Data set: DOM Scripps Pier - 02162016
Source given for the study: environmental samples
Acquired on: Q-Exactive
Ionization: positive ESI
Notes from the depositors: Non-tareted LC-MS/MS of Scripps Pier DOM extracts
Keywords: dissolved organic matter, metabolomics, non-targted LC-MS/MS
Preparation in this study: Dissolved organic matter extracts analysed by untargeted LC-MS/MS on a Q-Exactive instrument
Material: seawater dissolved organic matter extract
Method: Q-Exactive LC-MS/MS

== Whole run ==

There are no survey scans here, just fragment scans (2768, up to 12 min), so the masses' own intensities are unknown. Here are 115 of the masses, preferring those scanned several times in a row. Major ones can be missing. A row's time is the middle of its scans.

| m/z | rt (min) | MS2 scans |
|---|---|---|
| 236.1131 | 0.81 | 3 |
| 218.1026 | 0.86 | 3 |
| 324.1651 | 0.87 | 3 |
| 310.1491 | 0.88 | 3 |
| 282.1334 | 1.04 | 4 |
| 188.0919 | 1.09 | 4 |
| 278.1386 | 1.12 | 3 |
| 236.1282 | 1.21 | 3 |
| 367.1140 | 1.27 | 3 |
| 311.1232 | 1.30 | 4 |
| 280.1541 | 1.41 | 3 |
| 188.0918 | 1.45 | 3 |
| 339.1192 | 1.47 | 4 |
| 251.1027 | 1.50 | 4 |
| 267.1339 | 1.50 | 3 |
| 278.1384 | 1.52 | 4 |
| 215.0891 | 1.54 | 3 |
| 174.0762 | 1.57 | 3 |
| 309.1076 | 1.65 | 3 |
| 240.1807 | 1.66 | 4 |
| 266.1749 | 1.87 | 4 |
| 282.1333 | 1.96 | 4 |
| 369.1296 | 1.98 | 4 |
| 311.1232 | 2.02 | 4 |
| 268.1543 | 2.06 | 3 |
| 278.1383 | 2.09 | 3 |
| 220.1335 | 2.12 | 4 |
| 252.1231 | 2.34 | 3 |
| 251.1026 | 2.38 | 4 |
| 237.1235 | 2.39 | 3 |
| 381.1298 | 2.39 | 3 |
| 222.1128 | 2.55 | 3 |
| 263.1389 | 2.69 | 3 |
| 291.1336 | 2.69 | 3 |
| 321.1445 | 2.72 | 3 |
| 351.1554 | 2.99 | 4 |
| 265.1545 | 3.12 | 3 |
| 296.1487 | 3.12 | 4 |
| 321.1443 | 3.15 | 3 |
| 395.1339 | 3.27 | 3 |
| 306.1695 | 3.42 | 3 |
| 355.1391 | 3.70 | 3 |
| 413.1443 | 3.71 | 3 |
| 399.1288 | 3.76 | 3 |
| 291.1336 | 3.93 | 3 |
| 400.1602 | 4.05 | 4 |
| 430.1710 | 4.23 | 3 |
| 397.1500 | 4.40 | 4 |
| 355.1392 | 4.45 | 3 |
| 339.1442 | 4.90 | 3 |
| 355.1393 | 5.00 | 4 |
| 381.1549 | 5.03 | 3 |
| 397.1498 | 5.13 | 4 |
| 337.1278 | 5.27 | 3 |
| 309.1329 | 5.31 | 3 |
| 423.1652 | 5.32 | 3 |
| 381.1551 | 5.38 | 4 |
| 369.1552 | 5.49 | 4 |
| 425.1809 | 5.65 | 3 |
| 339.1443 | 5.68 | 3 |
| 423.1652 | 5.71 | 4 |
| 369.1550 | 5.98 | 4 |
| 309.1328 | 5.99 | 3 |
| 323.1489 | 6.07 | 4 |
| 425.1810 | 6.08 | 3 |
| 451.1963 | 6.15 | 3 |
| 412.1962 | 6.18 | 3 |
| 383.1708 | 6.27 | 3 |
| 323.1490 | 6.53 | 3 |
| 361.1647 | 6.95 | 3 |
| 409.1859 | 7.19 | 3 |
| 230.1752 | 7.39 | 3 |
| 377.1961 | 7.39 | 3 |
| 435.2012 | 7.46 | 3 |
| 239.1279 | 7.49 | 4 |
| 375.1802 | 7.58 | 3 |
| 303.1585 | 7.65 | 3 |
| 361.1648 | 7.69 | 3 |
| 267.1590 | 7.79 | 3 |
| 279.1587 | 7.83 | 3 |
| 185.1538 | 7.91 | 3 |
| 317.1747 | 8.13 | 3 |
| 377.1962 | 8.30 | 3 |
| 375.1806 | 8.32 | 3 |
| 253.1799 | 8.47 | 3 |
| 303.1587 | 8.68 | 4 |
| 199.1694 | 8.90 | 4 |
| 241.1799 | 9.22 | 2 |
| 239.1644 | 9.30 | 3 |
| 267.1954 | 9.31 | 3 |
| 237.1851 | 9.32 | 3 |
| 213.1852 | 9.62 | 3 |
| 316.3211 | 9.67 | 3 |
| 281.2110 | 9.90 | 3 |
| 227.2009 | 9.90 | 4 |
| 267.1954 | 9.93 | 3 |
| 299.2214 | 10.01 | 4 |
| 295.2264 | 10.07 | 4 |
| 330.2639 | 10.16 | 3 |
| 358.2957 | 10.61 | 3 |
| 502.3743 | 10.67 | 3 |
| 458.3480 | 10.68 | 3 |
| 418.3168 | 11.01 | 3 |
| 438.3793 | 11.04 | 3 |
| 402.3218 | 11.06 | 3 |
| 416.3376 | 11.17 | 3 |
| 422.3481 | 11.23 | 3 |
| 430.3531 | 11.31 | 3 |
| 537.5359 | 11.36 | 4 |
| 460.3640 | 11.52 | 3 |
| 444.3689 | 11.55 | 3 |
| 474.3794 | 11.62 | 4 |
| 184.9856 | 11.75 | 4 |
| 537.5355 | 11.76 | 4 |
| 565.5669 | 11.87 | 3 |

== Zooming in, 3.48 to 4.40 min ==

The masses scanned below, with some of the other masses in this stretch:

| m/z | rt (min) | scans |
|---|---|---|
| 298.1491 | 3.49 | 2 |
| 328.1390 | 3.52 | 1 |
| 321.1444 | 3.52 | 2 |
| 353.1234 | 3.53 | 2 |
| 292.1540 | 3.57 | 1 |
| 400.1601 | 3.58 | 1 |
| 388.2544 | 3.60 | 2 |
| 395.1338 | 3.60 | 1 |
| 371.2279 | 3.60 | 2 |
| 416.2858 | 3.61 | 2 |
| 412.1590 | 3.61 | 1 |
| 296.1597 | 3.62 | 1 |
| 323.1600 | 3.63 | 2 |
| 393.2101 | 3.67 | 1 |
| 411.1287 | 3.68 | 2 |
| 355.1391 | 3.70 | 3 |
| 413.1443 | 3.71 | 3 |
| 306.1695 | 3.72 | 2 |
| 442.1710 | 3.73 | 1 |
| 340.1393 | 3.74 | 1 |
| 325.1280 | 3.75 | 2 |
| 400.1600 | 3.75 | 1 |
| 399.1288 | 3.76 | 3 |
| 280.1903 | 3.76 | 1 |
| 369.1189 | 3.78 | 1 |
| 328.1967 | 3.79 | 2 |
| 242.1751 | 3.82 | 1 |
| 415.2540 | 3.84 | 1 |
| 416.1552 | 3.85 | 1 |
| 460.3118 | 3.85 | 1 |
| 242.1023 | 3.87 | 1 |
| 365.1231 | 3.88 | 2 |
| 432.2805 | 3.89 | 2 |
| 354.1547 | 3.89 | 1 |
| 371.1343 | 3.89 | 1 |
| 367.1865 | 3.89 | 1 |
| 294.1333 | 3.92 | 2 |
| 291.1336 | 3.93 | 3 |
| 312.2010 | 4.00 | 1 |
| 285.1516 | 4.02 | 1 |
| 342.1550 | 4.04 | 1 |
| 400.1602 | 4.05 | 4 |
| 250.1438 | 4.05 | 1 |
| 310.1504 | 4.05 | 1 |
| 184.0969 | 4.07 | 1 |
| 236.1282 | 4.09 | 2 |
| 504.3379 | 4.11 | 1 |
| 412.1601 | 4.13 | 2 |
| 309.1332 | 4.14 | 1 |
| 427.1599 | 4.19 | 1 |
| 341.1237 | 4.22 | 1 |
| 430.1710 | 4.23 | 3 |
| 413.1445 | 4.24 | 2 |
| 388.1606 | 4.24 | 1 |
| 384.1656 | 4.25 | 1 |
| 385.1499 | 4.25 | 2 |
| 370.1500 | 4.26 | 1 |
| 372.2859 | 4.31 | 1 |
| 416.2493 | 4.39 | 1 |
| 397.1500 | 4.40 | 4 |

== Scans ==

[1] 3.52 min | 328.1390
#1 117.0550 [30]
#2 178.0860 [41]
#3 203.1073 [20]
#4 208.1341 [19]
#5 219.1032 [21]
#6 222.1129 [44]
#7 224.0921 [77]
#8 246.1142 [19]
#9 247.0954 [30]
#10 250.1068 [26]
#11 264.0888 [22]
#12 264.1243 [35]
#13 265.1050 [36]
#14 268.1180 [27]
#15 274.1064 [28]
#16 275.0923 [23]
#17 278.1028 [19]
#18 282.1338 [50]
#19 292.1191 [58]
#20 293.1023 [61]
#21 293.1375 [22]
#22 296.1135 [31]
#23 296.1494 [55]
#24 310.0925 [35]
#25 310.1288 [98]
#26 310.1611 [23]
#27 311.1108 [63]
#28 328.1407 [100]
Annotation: Ion C15H22NO7+, likely [M+H]+ of C15H21NO7; structure open. Estimated probability 0.84.
Peaks:
- 117.0550 C5H9O3+
- 178.0860 C10H12NO2+
- 203.1073 C13H15O2+
- 208.1341 C12H18NO2+
- 222.1129 C12H16NO3+
- 224.0921 C11H14NO4+
- 250.1068 C13H16NO4+ loss of C2H6O3
- 264.1243 C14H18NO4+ loss of CH2O2 + H2O
- 268.1180 C13H18NO5+ loss of C2H4O2
- 275.0923 C15H15O5+ loss of 2 H2O + NH3
- 278.1028 C14H16NO5+
- 282.1338 C14H20NO5+ loss of CH2O2
- 292.1191 C15H18NO5+ loss of 2 H2O
- 293.1023 C15H17O6+ loss of H2O + NH3
- 296.1135 C14H18NO6+ loss of CH4O
- 310.1288 C15H20NO6+ loss of H2O
- 328.1407 C15H22NO7+ (precursor)

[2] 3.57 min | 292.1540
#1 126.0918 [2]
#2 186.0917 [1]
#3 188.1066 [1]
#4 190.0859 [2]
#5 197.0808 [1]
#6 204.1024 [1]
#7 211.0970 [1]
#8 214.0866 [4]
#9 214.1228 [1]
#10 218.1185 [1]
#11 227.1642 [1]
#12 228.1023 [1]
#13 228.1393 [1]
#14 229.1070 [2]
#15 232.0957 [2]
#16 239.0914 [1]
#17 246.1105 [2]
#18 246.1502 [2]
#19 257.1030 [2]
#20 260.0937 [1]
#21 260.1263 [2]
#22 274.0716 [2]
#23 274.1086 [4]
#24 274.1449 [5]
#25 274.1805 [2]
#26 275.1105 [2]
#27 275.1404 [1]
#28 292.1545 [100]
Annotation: Tentative composition C16H22NO4+. Estimated probability 0.82.
Structure candidates for C16H21NO4 [M+H]+, most likely first:
- 4-cyano-4-(3,4-dimethoxyphenyl)-5-methylhexanoic acid, COc1ccc(C(C#N)(CCC(=O)O)C(C)C)cc1OC (0.14)
- O=C1C=C2C(O)(CCCN3CCC4=CCC(O)CC423)CO1 (0.06)
- something else (0.80)
Peaks:
- 126.0918 C7H12NO+
- 186.0917 C12H12NO+
- 188.1066 C12H14NO+
- 190.0859 C11H12NO2+
- 197.0808 C10H13O4+ loss of C6H9N
- 204.1024 C12H14NO2+ loss of C4H8O2
- 211.0970 C11H15O4+ loss of C5H7N
- 214.0866 C13H12NO2+
- 214.1228 C14H16NO+ loss of C2H6O3
- 218.1185 C13H16NO2+ loss of C3H6O2
- 228.1023 C14H14NO2+
- 228.1393 C15H18NO+ loss of CH2O2 + H2O
- 274.1449 C16H20NO3+ loss of H2O
- 292.1545 C16H22NO4+ (precursor)

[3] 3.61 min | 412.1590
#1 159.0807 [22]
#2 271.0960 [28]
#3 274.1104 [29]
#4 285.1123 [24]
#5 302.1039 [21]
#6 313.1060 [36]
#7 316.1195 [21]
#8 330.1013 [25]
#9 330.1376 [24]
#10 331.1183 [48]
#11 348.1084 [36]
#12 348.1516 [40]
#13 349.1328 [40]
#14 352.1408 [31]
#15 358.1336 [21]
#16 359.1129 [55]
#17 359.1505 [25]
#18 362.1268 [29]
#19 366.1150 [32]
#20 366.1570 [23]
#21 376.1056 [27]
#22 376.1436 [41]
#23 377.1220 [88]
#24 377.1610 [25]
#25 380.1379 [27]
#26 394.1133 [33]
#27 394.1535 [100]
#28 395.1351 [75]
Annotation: Mass differences fit H2O + NH3 to 377.1220.

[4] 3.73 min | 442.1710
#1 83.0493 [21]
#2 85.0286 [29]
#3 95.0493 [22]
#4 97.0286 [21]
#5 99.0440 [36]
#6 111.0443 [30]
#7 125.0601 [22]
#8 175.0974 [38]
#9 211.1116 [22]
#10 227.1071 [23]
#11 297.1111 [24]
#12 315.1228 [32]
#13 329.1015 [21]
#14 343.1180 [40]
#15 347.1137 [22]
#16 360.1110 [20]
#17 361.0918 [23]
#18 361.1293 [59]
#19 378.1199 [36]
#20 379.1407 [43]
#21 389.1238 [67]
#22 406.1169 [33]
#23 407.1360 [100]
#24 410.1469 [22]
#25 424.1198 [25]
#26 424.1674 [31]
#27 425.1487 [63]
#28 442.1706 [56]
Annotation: Tentative composition C20H28NO10+. Estimated probability 0.81.
Peaks:
- 83.0493 C5H7O+
- 85.0286 C4H5O2+
- 95.0493 C6H7O+
- 97.0286 C5H5O2+
- 99.0440 C5H7O2+
- 111.0443 C6H7O2+
- 125.0601 C7H9O2+
- 175.0974 C8H15O4+
- 211.1116 C15H15O+
- 227.1071 C15H15O2+
- 315.1228 C18H19O5+
- 329.1015 C18H17O6+
- 343.1180 C19H19O6+
- 347.1137 C18H19O7+
- 361.0918 C18H17O8+
- 361.1293 C19H21O7+
- 378.1199 C18H20NO8+
- 389.1238 C20H21O8+ loss of 2 H2O + NH3
- 442.1706 C20H28NO10+ (precursor)

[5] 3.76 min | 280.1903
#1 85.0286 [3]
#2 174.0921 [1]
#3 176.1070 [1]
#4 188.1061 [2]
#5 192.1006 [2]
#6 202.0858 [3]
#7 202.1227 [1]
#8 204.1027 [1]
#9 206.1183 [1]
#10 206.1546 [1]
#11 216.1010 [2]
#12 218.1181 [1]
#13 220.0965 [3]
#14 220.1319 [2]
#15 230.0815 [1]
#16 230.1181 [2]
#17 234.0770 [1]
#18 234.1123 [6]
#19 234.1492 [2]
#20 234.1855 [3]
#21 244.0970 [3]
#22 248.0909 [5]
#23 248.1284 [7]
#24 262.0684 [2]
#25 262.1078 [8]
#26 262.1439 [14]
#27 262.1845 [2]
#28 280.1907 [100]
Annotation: Tentative composition C16H26NO3+.

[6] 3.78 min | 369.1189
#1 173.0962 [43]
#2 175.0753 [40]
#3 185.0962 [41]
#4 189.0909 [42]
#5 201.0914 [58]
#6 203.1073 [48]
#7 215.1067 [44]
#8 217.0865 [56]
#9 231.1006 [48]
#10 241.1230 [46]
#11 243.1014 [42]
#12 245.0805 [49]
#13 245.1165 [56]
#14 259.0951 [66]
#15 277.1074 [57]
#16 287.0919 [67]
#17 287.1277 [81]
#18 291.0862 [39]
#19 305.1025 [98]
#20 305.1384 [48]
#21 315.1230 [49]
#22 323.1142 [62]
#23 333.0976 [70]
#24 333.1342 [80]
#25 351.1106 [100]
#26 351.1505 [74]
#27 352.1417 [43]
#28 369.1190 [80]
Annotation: Tentative composition C17H21O9+. This scan alone may not settle the call. Estimated probability 0.71.
Peaks:
- 173.0962 C12H13O+
- 175.0753 C11H11O2+
- 185.0962 C13H13O+
- 189.0909 C12H13O2+
- 201.0914 C13H13O2+
- 203.1073 C13H15O2+
- 215.1067 C14H15O2+
- 217.0865 C13H13O3+
- 243.1014 C15H15O3+
- 245.0805 C14H13O4+
- 277.1074 C15H17O5+ loss of C2H4O4
- 287.0919 C16H15O5+
- 291.0862 C15H15O6+ loss of C2H6O3
- 305.1025 C16H17O6+ loss of CH2O2 + H2O
- 333.0976 C17H17O7+ loss of 2 H2O
- 369.1190 C17H21O9+ (precursor)

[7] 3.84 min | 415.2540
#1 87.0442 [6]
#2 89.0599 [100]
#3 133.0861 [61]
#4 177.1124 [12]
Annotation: Likely Nonaethylene glycol, OCCOCCOCCOCCOCCOCCOCCOCCOCCO (C18H38O10, [M+H]+). Estimated probability 0.88.
Structure candidates for C18H38O10 [M+H]+, most likely first:
- Nonaethylene glycol, OCCOCCOCCOCCOCCOCCOCCOCCOCCO (0.88)
- something else (0.12)
Peaks:
- 87.0442 C4H7O2+
- 89.0599 C4H9O2+ (piece *CCOCCO)
- 133.0861 C6H13O3+ (piece *CCOCCOCCO)
- 177.1124 C8H17O4+ (piece *CCOCCOCCOCCO)

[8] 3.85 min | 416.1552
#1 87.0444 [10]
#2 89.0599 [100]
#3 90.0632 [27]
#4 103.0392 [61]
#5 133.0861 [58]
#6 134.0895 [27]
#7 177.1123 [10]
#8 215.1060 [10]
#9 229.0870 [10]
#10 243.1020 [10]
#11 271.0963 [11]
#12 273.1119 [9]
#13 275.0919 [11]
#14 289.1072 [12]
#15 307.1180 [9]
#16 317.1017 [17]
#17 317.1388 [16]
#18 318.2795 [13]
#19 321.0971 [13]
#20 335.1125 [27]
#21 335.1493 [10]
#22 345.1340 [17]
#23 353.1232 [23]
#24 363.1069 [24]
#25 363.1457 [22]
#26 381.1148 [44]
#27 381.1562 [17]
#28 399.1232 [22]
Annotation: Ion C18H26NO10+, likely [M+NH4]+ of C18H22O10; structure open. Estimated probability 0.96.
Peaks:
- 87.0444 C4H7O2+
- 89.0599 C4H9O2+
- 103.0392 C4H7O3+
- 133.0861 C6H13O3+
- 177.1123 C8H17O4+
- 215.1060 C14H15O2+
- 243.1020 C15H15O3+
- 271.0963 C16H15O4+
- 273.1119 C16H17O4+
- 275.0919 C15H15O5+
- 289.1072 C16H17O5+
- 307.1180 C16H19O6+
- 317.1017 C17H17O6+
- 321.0971 C16H17O7+
- 335.1125 C17H19O7+
- 353.1232 C17H21O8+ loss of CH5NO2
- 363.1069 C18H19O8+ loss of 2 H2O + NH3

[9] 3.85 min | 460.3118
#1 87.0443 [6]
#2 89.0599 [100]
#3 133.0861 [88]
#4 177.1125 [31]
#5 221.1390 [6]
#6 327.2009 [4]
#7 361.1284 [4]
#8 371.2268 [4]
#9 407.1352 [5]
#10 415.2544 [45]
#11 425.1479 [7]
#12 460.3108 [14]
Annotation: Ion C20H46NO10+, likely [M+NH4]+ of C20H42O10; structure open. Estimated probability 0.96. Class: Organooxygen compounds.
Peaks:
- 87.0443 C4H7O2+
- 89.0599 C4H9O2+
- 133.0861 C6H13O3+
- 177.1125 C8H17O4+
- 221.1390 C10H21O5+
- 327.2009 C14H31O8+
- 371.2268 C16H35O9+ loss of C4H11NO
- 415.2544 C18H39O10+ loss of C2H7N
- 460.3108 C20H46NO10+ (precursor)

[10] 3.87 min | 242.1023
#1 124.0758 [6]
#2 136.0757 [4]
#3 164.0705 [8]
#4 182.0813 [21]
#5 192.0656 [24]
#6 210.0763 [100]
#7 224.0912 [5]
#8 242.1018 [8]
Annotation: Ion C11H16NO5+, likely [M+H]+ of C11H15NO5; structure open. Estimated probability 0.89.
Peaks:
- 124.0758 C7H10NO+
- 136.0757 C8H10NO+
- 164.0705 C9H10NO2+ loss of C2H6O3
- 182.0813 C9H12NO3+ loss of C2H4O2
- 192.0656 C10H10NO3+
- 210.0763 C10H12NO4+ loss of CH4O
- 224.0912 C11H14NO4+ loss of H2O
- 242.1018 C11H16NO5+ (precursor)

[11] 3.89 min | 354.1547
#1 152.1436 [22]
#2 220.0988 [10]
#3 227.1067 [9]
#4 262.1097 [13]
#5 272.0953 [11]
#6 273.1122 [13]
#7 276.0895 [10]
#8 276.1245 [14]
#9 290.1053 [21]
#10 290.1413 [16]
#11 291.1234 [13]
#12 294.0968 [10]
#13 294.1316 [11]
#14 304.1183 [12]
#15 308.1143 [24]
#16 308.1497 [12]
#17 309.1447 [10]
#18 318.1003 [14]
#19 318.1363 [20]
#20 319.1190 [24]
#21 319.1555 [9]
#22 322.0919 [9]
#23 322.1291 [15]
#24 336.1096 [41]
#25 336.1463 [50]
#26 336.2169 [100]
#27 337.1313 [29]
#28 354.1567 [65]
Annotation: Tentative composition C17H24NO7+. Another ion of the same compound would help confirm this.

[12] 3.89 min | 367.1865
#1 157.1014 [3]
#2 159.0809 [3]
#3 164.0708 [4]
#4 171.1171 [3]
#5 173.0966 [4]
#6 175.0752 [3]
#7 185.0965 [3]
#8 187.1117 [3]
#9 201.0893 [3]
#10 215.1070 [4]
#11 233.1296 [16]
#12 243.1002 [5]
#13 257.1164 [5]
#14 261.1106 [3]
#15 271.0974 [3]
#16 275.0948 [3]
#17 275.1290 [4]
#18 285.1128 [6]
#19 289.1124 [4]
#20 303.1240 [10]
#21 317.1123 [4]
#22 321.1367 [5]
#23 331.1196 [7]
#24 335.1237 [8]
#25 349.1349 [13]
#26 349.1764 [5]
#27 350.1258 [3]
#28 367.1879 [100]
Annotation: Tentative composition C18H27N2O6+. This spectrum alone may not be enough to confirm it. Estimated probability 0.58.
Peaks:
- 157.1014 C12H13+
- 159.0809 C11H11O+
- 164.0708 C9H10NO2+
- 171.1171 C13H15+
- 173.0966 C12H13O+
- 175.0752 C11H11O2+
- 185.0965 C13H13O+
- 187.1117 C13H15O+
- 215.1070 C14H15O2+
- 233.1296 C13H17N2O2+
- 271.0974 C16H15O4+
- 275.1290 C16H19O4+ loss of C2H8N2O2
- 285.1128 C17H17O4+
- 303.1240 C17H19O5+
- 349.1764 C18H25N2O5+ loss of H2O
- 367.1879 C18H27N2O6+ (precursor)

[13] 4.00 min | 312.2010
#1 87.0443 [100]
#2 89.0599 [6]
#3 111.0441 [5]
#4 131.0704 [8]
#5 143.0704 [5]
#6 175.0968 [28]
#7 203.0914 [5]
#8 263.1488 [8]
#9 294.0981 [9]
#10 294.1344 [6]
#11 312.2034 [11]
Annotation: Ion C13H30NO7+, likely [M+NH4]+ of C13H26O7; structure open. Estimated probability 0.96.
Peaks:
- 87.0443 C4H7O2+
- 89.0599 C4H9O2+
- 111.0441 C6H7O2+
- 131.0704 C6H11O3+
- 143.0704 C7H11O3+
- 263.1488 C12H23O6+
- 312.2034 C13H30NO7+ (precursor)

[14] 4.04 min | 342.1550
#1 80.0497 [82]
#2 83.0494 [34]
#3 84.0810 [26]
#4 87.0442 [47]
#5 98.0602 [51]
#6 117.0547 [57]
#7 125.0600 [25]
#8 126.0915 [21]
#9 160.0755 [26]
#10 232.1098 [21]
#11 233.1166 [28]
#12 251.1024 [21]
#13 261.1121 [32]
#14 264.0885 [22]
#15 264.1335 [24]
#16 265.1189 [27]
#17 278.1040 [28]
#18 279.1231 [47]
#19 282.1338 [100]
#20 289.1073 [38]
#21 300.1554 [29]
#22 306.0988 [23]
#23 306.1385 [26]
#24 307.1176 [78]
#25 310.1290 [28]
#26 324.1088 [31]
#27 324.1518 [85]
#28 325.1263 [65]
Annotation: Composition C16H24NO7+; not identified further. Estimated probability 1.00.
Peaks:
- 80.0497 C5H6N+
- 83.0494 C5H7O+
- 84.0810 C5H10N+
- 87.0442 C4H7O2+
- 98.0602 C5H8NO+
- 117.0547 C5H9O3+
- 125.0600 C7H9O2+
- 126.0915 C7H12NO+
- 160.0755 C10H10NO+
- 232.1098 C14H16O3+•
- 233.1166 C14H17O3+
- 261.1121 C15H17O4+
- 279.1231 C15H19O5+ loss of CH5NO2
- 282.1338 C14H20NO5+ loss of C2H4O2
- 289.1073 C16H17O5+ loss of 2 H2O + NH3
- 307.1176 C16H19O6+ loss of H2O + NH3
- 310.1290 C15H20NO6+ loss of CH4O

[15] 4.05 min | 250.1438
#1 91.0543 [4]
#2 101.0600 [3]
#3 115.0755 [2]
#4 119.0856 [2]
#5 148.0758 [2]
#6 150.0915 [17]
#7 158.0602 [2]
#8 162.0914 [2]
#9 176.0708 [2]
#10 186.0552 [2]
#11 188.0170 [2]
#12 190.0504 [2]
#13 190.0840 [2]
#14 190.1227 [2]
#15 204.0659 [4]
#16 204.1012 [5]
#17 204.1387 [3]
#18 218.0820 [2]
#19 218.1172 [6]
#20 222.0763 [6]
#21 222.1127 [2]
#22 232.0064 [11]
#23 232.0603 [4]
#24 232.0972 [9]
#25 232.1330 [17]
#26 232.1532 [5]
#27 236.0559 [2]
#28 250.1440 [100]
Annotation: Composition C14H20NO3+; not identified further. This scan alone may not settle the call. Estimated probability 0.98.
Peaks:
- 91.0543 C7H7+
- 101.0600 C5H9O2+
- 115.0755 C6H11O2+
- 119.0856 C9H11+
- 148.0758 C9H10NO+
- 150.0915 C9H12NO+
- 162.0914 C10H12NO+ loss of C4H8O2
- 176.0708 C10H10NO2+ loss of C4H10O
- 190.1227 C12H16NO+ loss of C2H4O2
- 204.1012 C12H14NO2+ loss of C2H6O
- 204.1387 C13H18NO+ loss of CH2O2
- 218.1172 C13H16NO2+ loss of CH4O
- 222.1127 C12H16NO3+ loss of C2H4
- 232.1330 C14H18NO2+ loss of H2O
- 250.1440 C14H20NO3+ (precursor)

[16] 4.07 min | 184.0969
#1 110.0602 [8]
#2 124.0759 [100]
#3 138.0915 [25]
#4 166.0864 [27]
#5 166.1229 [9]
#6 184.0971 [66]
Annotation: Composition C9H14NO3+; not identified further. Estimated probability 1.00.
Peaks:
- 110.0602 C6H8NO+ loss of C3H6O2
- 124.0759 C7H10NO+ loss of C2H4O2
- 138.0915 C8H12NO+ loss of CH2O2
- 166.0864 C9H12NO2+ loss of H2O
- 184.0971 C9H14NO3+ (precursor)

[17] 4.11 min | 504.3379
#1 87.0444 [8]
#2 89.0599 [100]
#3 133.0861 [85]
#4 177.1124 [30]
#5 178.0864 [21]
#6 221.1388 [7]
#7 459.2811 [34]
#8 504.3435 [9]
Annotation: Composition C22H50NO11+; not identified further. Estimated probability 0.97. Class: Organooxygen compounds.
Peaks:
- 87.0444 C4H7O2+
- 89.0599 C4H9O2+
- 133.0861 C6H13O3+
- 177.1124 C8H17O4+
- 178.0864 C10H12NO2+
- 221.1388 C10H21O5+
- 459.2811 C20H43O11+ loss of C2H7N
- 504.3435 C22H50NO11+ (precursor)

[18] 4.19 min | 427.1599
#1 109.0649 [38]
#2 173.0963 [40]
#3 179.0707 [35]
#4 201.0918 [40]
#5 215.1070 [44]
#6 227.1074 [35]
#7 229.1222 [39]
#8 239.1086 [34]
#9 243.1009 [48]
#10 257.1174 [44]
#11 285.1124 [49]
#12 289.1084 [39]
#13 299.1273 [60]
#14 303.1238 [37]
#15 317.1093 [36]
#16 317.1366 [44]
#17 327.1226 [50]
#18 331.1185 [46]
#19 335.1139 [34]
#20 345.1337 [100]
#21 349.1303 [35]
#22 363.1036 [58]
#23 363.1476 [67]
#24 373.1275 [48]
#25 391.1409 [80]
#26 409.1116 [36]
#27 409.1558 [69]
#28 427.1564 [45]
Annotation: Ion C20H27O10+, likely [M+H]+ of C20H26O10; structure open. Estimated probability 0.94.
Peaks:
- 109.0649 C7H9O+
- 173.0963 C12H13O+
- 179.0707 C10H11O3+
- 201.0918 C13H13O2+
- 215.1070 C14H15O2+
- 227.1074 C15H15O2+
- 229.1222 C15H17O2+
- 243.1009 C15H15O3+
- 257.1174 C16H17O3+
- 285.1124 C17H17O4+
- 289.1084 C16H17O5+
- 299.1273 C18H19O4+
- 303.1238 C17H19O5+
- 327.1226 C19H19O5+
- 331.1185 C18H19O6+
- 335.1139 C17H19O7+ loss of C3H8O3
- 345.1337 C19H21O6+
- 373.1275 C20H21O7+ loss of 3 H2O
- 427.1564 C20H27O10+ (precursor)

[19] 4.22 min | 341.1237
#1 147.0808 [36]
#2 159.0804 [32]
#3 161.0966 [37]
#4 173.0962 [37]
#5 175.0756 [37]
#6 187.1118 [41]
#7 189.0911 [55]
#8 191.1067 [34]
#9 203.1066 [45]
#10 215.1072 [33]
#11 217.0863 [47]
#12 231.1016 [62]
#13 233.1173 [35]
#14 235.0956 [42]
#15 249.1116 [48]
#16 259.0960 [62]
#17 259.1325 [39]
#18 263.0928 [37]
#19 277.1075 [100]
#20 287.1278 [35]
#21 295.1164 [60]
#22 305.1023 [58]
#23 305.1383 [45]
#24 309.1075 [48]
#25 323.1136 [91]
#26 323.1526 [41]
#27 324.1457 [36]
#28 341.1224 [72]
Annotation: Ion C16H21O8+, likely [M+H]+ of C16H20O8; structure open. Estimated probability 0.95.
Peaks:
- 147.0808 C10H11O+
- 159.0804 C11H11O+
- 161.0966 C11H13O+
- 173.0962 C12H13O+
- 175.0756 C11H11O2+
- 187.1118 C13H15O+
- 189.0911 C12H13O2+
- 191.1067 C12H15O2+
- 203.1066 C13H15O2+
- 215.1072 C14H15O2+
- 217.0863 C13H13O3+
- 231.1016 C14H15O3+
- 233.1173 C14H17O3+
- 249.1116 C14H17O4+ loss of C2H4O4
- 259.0960 C15H15O4+
- 277.1075 C15H17O5+ loss of CH2O2 + H2O
- 305.1023 C16H17O6+ loss of 2 H2O
- 323.1136 C16H19O7+ loss of H2O
- 341.1224 C16H21O8+ (precursor)

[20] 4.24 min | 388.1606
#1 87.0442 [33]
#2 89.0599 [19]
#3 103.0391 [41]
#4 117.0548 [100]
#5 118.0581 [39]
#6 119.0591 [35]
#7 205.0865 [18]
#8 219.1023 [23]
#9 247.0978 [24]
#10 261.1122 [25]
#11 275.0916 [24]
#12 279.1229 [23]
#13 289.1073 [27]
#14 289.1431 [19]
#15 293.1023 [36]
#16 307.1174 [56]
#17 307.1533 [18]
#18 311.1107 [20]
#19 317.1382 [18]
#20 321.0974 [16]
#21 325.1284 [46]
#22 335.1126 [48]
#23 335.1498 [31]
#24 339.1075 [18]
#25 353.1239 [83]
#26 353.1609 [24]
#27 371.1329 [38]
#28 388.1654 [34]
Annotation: Ion C17H26NO9+, likely [M+NH4]+ of C17H22O9; structure open. Estimated probability 0.98.
Peaks:
- 87.0442 C4H7O2+
- 89.0599 C4H9O2+
- 103.0391 C4H7O3+
- 117.0548 C5H9O3+
- 205.0865 C12H13O3+
- 219.1023 C13H15O3+
- 247.0978 C14H15O4+
- 261.1122 C15H17O4+
- 275.0916 C15H15O5+
- 279.1229 C15H19O5+
- 289.1073 C16H17O5+
- 293.1023 C15H17O6+
- 307.1174 C16H19O6+
- 321.0974 C16H17O7+
- 325.1284 C16H21O7+ loss of CH5NO2
- 335.1126 C17H19O7+ loss of 2 H2O + NH3
- 339.1075 C16H19O8+
- 353.1239 C17H21O8+ loss of H2O + NH3
- 371.1329 C17H23O9+ loss of NH3

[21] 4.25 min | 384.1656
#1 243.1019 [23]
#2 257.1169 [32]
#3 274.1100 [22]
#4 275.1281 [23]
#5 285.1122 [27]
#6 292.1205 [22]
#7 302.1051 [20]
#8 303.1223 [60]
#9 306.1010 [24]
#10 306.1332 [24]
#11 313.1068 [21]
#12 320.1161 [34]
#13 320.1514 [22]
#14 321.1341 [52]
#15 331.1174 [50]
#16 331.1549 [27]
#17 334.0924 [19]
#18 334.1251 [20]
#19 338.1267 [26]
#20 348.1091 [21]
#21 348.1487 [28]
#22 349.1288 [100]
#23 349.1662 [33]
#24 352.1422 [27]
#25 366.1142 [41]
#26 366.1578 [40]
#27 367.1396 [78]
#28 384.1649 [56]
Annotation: Composition C18H26NO8+; not identified further. Estimated probability 1.00.
Peaks:
- 243.1019 C15H15O3+
- 257.1169 C16H17O3+
- 275.1281 C16H19O4+
- 285.1122 C17H17O4+
- 303.1223 C17H19O5+
- 306.1332 C16H20NO5+ loss of C2H6O3
- 313.1068 C18H17O5+
- 321.1341 C17H21O6+ loss of CH5NO2
- 331.1174 C18H19O6+ loss of 2 H2O + NH3
- 349.1288 C18H21O7+ loss of H2O + NH3
- 367.1396 C18H23O8+ loss of NH3
- 384.1649 C18H26NO8+ (precursor)

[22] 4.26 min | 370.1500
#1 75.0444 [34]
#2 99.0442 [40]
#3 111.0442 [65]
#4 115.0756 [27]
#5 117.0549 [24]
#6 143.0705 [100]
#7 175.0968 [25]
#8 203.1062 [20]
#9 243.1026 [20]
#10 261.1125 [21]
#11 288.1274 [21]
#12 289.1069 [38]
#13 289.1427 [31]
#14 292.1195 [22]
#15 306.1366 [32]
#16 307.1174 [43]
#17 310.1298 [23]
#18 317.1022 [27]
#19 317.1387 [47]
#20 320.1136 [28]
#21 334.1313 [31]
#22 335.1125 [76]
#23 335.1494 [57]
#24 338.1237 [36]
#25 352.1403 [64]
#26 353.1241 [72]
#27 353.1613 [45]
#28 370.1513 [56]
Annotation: Composition C17H24NO8+; not identified further. Estimated probability 0.99.
Peaks:
- 75.0444 C3H7O2+
- 99.0442 C5H7O2+
- 111.0442 C6H7O2+
- 115.0756 C6H11O2+
- 117.0549 C5H9O3+
- 143.0705 C7H11O3+
- 175.0968 C8H15O4+
- 203.1062 C13H15O2+
- 243.1026 C15H15O3+
- 261.1125 C15H17O4+
- 289.1069 C16H17O5+
- 307.1174 C16H19O6+ loss of CH5NO2
- 310.1298 C15H20NO6+ loss of C2H4O2
- 317.1022 C17H17O6+ loss of 2 H2O + NH3
- 320.1136 C16H18NO6+
- 335.1125 C17H19O7+ loss of H2O + NH3
- 338.1237 C16H20NO7+ loss of CH4O
- 352.1403 C17H22NO7+ loss of H2O
- 353.1241 C17H21O8+ loss of NH3
- 370.1513 C17H24NO8+ (precursor)

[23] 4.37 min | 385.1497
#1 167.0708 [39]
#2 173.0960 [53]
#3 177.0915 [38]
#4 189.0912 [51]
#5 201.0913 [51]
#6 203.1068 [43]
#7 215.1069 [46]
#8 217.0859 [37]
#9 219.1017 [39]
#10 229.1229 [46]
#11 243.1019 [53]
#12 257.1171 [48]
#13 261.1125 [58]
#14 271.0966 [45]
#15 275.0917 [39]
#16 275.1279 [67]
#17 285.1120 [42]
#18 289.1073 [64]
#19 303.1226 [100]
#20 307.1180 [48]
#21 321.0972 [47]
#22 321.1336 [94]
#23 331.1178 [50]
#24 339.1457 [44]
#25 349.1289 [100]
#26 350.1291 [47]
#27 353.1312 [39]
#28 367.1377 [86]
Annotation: Ion C18H25O9+, likely [M+H]+ of C18H24O9; structure open. Estimated probability 0.81.
Peaks:
- 167.0708 C9H11O3+
- 173.0960 C12H13O+
- 177.0915 C11H13O2+
- 189.0912 C12H13O2+
- 201.0913 C13H13O2+
- 203.1068 C13H15O2+
- 215.1069 C14H15O2+
- 217.0859 C13H13O3+
- 219.1017 C13H15O3+
- 229.1229 C15H17O2+
- 243.1019 C15H15O3+
- 257.1171 C16H17O3+
- 261.1125 C15H17O4+
- 271.0966 C16H15O4+
- 275.0917 C15H15O5+
- 275.1279 C16H19O4+
- 285.1120 C17H17O4+
- 289.1073 C16H17O5+
- 303.1226 C17H19O5+
- 307.1180 C16H19O6+ loss of C2H6O3
- 321.0972 C16H17O7+
- 321.1336 C17H21O6+ loss of CH2O2 + H2O
- 331.1178 C18H19O6+ loss of 3 H2O
- 349.1289 C18H21O7+ loss of 2 H2O

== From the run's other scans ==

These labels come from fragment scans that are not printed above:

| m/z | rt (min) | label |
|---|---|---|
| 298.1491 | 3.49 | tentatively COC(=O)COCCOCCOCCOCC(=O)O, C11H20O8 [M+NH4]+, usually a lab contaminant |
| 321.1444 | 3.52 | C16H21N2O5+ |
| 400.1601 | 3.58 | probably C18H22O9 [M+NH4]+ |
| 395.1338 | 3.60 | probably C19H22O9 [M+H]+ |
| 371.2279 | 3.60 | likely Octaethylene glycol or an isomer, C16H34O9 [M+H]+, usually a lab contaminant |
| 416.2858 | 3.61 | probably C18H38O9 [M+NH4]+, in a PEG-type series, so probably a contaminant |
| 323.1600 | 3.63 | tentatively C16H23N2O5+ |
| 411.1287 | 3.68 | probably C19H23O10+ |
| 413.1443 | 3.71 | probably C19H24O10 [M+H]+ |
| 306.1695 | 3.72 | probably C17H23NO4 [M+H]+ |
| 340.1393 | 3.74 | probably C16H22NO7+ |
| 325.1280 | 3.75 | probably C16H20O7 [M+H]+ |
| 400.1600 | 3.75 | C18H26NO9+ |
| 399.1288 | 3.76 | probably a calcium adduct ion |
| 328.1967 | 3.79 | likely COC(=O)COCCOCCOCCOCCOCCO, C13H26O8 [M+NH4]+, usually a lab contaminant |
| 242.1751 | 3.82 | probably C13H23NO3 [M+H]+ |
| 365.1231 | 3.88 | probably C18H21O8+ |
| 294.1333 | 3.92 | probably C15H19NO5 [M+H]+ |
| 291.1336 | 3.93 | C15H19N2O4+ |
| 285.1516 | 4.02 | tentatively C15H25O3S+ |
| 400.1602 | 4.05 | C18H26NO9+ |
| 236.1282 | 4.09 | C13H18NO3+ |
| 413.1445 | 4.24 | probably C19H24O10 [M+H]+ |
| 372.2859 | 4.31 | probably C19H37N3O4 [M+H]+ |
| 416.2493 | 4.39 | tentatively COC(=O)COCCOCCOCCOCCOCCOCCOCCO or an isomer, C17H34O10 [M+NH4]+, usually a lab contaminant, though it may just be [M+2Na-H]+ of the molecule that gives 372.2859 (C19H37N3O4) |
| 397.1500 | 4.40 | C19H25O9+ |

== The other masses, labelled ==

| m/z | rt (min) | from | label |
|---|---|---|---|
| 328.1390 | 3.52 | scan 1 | probably C15H21NO7 [M+H]+ |
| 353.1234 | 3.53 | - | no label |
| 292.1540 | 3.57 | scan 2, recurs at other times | tentatively C16H22NO4+ (perhaps background, or a peak's tail) |
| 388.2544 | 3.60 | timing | probably [M+NH4]+ of the molecule that gives 371.2279 (likely Octaethylene glycol or an isomer), usually a lab contaminant |
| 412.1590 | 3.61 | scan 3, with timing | probably [M+NH4]+ of the molecule that gives 395.1338 (C19H22O9) |
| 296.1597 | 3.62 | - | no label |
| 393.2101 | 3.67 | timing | probably [M+Na]+ of the molecule that gives 371.2279 (likely Octaethylene glycol or an isomer), usually a lab contaminant |
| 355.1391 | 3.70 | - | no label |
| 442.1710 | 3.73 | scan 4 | tentatively C20H28NO10+ |
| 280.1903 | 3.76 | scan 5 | tentatively C16H26NO3+ |
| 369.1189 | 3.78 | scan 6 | tentatively C17H21O9+ |
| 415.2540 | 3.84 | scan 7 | likely Nonaethylene glycol, C18H38O10 [M+H]+, usually a lab contaminant |
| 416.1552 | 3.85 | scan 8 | probably C18H22O10 [M+NH4]+ |
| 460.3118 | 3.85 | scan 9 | probably C20H42O10 [M+NH4]+, in a PEG-type series, so probably a contaminant |
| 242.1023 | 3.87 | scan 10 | probably C11H15NO5 [M+H]+ |
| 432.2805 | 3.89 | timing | probably [M+NH4]+ of the molecule that gives 415.2540 (likely Nonaethylene glycol), usually a lab contaminant |
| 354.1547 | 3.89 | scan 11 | tentatively C17H24NO7+ |
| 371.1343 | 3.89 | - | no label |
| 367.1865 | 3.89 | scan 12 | tentatively C18H27N2O6+ |
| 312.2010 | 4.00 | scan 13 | probably C13H26O7 [M+NH4]+ |
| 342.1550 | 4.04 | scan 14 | C16H24NO7+ |
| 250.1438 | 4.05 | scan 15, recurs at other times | probably C14H20NO3+ (perhaps background, or a peak's tail) |
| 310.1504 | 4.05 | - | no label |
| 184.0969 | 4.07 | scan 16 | C9H14NO3+ |
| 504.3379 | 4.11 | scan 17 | C22H50NO11+, in a PEG-type series, so probably a contaminant |
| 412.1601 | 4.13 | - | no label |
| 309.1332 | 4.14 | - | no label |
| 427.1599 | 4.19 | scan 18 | probably C20H26O10 [M+H]+ |
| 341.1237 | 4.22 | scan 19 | probably C16H20O8 [M+H]+ |
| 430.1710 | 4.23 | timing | probably [M+NH4]+ of the molecule that gives 413.1445 (C19H24O10) |
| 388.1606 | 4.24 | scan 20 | probably C17H22O9 [M+NH4]+ |
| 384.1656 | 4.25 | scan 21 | C18H26NO8+ |
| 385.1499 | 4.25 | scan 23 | probably C18H24O9 [M+H]+ |
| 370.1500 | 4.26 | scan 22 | C17H24NO8+ |

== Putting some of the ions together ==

- At 3.60 min, 2 masses probably come from one molecule, C19H22O9: 395.1338 [M+H]+ and 412.1590 [M+NH4]+.
- At 3.60 min, 3 masses probably come from one molecule, likely Octaethylene glycol or an isomer (C16H34O9), usually a lab contaminant: 371.2279 [M+H]+, 393.2101 [M+Na]+ and 388.2544 [M+NH4]+.
- At 3.84 min, 2 masses probably come from one molecule, likely Nonaethylene glycol (C18H38O10), usually a lab contaminant: 415.2540 [M+H]+ and 432.2805 [M+NH4]+.
- At 4.24 min, 2 masses probably come from one molecule, C19H24O10: 413.1445 [M+H]+ and 430.1710 [M+NH4]+.